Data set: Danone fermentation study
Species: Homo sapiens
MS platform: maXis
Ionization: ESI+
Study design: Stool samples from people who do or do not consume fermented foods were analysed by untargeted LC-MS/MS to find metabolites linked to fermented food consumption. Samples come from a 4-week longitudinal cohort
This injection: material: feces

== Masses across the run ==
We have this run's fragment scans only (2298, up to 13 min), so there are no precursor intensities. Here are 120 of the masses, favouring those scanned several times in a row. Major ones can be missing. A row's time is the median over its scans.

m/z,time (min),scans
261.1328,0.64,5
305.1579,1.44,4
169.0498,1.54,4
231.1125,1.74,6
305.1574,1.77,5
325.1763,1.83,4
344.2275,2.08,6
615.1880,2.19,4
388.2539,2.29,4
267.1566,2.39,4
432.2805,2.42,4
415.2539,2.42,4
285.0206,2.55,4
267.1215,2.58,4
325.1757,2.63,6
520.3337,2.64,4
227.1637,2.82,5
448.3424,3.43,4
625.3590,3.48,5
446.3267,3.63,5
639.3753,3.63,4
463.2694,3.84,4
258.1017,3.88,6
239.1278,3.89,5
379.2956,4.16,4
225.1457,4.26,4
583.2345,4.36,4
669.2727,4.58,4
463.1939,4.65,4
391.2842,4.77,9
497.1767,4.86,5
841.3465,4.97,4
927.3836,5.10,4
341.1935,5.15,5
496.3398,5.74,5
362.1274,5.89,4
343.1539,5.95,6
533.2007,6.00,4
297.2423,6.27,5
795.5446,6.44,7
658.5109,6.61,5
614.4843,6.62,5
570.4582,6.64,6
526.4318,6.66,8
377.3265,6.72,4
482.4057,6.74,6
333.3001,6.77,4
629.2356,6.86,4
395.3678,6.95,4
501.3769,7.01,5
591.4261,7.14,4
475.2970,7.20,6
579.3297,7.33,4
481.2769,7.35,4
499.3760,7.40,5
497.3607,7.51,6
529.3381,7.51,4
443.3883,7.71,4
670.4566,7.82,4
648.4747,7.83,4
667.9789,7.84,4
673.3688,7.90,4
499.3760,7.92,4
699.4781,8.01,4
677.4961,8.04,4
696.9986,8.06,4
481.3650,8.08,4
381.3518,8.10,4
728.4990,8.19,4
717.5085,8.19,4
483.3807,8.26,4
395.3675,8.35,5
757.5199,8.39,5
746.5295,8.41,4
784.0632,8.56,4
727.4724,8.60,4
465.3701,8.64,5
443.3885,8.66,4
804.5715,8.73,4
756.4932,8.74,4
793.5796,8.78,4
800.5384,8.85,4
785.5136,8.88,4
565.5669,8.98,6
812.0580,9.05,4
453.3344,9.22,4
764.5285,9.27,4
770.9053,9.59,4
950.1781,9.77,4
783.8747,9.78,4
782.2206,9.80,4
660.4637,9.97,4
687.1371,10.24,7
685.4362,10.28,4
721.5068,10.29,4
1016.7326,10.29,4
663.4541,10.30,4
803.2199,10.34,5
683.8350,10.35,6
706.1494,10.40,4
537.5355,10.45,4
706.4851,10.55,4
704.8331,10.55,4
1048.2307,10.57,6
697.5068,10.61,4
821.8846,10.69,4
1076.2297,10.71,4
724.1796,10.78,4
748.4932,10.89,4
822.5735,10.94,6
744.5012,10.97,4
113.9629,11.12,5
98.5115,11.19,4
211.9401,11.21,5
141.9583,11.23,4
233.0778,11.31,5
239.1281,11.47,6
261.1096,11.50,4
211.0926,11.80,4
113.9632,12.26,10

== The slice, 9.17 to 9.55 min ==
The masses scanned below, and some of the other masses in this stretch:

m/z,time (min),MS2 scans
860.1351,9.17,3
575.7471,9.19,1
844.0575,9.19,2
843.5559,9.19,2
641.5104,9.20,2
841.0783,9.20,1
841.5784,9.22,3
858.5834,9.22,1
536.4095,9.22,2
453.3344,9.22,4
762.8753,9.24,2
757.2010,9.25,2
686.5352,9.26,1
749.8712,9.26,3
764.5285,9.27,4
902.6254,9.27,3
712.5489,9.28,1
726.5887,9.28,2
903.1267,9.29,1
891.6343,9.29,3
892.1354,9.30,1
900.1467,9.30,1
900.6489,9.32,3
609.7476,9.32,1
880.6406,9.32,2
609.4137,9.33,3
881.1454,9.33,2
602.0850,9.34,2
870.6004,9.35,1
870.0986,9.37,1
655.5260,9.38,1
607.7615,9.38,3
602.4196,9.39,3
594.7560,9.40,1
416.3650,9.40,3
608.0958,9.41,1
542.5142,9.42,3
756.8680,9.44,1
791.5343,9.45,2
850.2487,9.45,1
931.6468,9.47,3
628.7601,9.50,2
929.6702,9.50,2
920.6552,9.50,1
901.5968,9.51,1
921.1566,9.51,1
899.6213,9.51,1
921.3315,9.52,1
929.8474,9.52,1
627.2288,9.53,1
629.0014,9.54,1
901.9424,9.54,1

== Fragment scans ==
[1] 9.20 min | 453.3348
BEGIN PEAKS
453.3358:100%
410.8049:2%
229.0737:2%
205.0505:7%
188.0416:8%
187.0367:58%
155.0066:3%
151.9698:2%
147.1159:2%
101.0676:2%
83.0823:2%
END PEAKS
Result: Ion formula probably C30H45O3+. This scan alone may not settle the call.

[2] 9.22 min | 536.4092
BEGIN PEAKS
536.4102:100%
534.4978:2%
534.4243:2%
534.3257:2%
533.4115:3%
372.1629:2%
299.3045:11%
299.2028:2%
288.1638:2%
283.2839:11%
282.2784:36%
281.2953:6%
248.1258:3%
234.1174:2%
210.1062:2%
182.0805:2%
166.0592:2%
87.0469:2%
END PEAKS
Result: Ion formula probably C35H54NO3+. This scan alone may not settle the call.
Assigned peaks:
182.0805 C9H12NO3+
282.2784 C18H36NO+
536.4102 C35H54NO3+ (precursor)

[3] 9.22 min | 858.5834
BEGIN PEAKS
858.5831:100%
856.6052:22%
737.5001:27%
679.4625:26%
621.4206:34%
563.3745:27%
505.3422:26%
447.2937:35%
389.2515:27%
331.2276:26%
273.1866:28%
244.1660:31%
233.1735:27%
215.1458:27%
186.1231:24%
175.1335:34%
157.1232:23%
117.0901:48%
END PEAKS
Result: Small ions: 117.0901 C6H13O2+.

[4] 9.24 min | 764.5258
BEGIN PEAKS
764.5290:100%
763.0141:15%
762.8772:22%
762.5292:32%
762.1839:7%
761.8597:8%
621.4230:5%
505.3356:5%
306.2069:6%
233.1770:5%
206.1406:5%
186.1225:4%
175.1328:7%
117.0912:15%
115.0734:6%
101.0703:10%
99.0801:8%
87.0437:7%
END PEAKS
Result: Small ions: 101.0703 C4H9N2O+, 99.0801 C6H11O+, 87.0437 C4H7O2+.

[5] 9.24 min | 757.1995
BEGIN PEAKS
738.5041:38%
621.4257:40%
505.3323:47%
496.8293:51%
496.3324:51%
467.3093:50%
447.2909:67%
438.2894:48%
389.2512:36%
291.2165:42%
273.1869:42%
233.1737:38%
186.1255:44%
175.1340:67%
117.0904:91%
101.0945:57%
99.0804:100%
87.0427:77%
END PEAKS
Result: Small ions: 117.0904 C6H13O2+, 99.0804 C6H11O+.

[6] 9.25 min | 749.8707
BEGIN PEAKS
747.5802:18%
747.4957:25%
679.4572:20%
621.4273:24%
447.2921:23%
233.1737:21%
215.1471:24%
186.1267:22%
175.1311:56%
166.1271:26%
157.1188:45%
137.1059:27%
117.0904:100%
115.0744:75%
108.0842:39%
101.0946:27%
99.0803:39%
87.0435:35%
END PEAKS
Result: Small ions: 117.0904 C6H13O2+, 99.0803 C6H11O+, 87.0435 C4H7O2+.

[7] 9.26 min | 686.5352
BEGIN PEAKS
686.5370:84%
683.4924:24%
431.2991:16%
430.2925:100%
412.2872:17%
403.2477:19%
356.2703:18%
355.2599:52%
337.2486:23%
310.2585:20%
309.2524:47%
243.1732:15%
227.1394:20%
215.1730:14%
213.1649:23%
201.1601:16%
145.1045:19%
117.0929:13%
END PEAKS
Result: Ion formula C42H72NO6+; adduct and structure open. This scan alone may not settle the call.

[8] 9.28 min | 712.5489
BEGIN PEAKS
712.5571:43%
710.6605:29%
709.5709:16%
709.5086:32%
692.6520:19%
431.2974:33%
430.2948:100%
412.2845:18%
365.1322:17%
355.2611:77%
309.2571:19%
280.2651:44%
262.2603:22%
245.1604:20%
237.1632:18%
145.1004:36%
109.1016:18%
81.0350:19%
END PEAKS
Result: Ion formula probably C44H74NO6+. This scan alone may not settle the call.

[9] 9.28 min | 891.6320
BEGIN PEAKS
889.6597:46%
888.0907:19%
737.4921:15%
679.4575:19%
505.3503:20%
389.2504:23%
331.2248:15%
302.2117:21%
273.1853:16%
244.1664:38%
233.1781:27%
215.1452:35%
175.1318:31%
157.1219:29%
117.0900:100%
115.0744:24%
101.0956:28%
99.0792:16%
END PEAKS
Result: Small ions: 157.1219 C9H17O2+, 101.0956 C6H13O+.

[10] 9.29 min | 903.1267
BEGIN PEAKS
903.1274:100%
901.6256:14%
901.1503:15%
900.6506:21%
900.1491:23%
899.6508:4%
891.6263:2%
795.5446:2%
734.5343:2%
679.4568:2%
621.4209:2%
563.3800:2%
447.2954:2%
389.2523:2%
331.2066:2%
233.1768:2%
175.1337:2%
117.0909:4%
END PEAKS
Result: Small ions: 117.0909 C6H13O2+.

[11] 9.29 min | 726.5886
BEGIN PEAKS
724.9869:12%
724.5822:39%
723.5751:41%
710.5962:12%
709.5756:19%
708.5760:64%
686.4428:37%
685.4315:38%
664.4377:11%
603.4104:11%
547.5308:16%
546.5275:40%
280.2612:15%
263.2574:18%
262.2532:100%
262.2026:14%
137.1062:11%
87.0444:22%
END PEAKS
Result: Ion formula C42H80NO8+; adduct and structure open. This scan alone may not settle the call.

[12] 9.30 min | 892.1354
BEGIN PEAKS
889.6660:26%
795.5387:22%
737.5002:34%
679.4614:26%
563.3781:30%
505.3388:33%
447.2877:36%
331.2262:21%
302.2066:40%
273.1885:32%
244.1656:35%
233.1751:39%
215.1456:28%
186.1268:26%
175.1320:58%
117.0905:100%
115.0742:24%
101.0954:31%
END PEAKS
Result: Small ions: 117.0905 C6H13O2+, 101.0954 C6H13O+.

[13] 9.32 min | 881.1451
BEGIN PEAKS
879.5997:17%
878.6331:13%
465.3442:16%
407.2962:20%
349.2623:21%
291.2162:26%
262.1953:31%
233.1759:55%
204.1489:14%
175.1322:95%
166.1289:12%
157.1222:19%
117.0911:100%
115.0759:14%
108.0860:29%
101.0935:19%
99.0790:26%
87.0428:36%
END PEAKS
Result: Small ions: 157.1222 C9H17O2+, 117.0911 C6H13O2+.

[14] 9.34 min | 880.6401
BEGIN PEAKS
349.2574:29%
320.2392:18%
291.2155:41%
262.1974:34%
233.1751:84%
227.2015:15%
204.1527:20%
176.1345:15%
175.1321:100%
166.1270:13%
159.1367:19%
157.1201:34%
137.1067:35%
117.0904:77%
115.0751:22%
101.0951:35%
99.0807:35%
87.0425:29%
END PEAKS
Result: Small ions: 137.1067 C8H13N2+, 117.0904 C6H13O2+, 115.0751 C6H11O2+.

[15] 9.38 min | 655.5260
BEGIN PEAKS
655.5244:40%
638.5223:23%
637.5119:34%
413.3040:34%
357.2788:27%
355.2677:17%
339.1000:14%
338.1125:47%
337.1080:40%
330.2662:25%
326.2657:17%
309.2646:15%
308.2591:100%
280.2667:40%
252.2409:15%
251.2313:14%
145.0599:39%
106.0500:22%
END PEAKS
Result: Ion formula C37H71N2O7+; adduct and structure open.

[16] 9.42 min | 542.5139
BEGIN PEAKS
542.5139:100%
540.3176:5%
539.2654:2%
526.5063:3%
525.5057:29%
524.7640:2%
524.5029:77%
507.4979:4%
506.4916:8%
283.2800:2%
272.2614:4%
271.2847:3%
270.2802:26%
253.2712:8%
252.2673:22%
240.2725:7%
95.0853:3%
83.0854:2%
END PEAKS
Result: Tentatively the lipid Cer 33:0;O3 (C33H67NO4, [M+H]+). This scan alone may not settle the call.
Assigned peaks:
95.0853 C7H11+
252.2673 C17H34N+
506.4916 C33H64NO2+ (2 H2O lost)
524.5029 C33H66NO3+ (H2O lost)
542.5139 C33H68NO4+ (precursor)

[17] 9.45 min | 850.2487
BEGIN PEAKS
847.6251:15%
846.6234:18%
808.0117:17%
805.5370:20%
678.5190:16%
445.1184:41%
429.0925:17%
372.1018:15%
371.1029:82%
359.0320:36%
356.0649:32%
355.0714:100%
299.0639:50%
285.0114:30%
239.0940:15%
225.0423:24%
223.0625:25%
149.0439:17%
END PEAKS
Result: Reads as siloxane background ion.

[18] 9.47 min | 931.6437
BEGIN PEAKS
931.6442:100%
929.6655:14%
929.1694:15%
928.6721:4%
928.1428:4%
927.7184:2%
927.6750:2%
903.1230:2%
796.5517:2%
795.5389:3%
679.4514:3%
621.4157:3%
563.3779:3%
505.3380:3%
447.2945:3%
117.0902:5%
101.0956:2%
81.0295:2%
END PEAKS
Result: Small ions: 117.0902 C6H13O2+, 101.0956 C6H13O+.

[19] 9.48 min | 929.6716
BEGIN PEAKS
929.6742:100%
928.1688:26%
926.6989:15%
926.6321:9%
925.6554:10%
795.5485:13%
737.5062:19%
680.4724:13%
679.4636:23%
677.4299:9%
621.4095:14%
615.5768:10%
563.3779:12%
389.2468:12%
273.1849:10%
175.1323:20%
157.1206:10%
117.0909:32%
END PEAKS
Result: Small ions: 117.0909 C6H13O2+.

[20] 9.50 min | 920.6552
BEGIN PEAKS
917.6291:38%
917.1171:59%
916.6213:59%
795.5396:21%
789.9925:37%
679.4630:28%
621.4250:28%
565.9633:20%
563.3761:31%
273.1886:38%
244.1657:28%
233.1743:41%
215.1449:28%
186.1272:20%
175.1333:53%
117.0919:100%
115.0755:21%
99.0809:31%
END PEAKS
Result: Small ions: 115.0755 C6H11O2+.

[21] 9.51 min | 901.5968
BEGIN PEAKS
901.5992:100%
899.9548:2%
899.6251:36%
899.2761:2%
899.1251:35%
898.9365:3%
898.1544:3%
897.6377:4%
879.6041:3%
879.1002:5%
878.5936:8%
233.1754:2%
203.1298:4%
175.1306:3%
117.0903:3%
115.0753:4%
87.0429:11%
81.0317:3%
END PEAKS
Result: Small ions: 117.0903 C6H13O2+, 115.0753 C6H11O2+.

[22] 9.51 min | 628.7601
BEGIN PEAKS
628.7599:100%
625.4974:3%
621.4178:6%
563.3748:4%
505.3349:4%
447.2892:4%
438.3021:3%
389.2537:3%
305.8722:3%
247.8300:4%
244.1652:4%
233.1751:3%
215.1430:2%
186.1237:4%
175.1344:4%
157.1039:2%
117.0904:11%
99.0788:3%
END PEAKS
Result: Reads as inorganic or metal-containing ion. This scan alone may not settle the call.

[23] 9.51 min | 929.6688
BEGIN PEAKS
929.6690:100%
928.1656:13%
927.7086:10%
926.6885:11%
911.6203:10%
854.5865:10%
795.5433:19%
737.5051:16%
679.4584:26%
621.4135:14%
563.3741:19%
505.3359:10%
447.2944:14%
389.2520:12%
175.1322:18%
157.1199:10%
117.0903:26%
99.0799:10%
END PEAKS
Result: Small ions: 117.0903 C6H13O2+, 99.0799 C6H11O+.

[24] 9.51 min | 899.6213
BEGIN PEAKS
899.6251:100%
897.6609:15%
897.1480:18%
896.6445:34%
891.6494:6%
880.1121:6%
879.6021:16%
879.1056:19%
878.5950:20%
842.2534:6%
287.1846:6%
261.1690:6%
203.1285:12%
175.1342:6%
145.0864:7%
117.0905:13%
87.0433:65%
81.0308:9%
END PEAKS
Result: Small ions: 117.0905 C6H13O2+, 87.0433 C4H7O2+.

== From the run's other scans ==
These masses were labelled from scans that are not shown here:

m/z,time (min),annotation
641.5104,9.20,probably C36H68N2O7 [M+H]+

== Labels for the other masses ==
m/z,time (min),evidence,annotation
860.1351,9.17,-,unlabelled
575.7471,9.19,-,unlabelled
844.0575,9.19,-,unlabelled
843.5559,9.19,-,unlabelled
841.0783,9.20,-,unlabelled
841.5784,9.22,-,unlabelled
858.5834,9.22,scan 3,unlabelled
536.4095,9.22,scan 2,tentatively C35H54NO3+
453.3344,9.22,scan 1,tentatively C30H45O3+
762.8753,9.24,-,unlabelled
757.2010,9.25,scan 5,unlabelled
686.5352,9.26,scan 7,probably C42H72NO6+
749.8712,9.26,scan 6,unlabelled
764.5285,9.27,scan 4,unlabelled
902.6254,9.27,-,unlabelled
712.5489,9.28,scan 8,tentatively C44H74NO6+
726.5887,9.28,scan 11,probably C42H80NO8+
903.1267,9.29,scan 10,unlabelled
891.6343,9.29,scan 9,unlabelled
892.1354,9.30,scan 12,unlabelled
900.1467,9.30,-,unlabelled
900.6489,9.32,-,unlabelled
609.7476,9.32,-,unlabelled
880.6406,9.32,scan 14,unlabelled
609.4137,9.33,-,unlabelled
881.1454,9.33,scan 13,unlabelled
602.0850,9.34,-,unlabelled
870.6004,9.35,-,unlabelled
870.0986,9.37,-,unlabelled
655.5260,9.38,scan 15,probably C37H71N2O7+
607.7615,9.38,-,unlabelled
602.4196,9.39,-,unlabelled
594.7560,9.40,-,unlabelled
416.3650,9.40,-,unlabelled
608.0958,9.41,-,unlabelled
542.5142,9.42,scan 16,"tentatively Cer 33:0;O3, C33H67NO4 [M+H]+"
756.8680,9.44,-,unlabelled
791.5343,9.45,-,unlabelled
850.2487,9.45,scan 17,probably a siloxane background ion
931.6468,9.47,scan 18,unlabelled
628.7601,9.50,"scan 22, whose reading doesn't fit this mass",unlabelled
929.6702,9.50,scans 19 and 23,unlabelled
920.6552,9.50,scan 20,unlabelled
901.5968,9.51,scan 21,unlabelled
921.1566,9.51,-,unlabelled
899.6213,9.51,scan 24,unlabelled
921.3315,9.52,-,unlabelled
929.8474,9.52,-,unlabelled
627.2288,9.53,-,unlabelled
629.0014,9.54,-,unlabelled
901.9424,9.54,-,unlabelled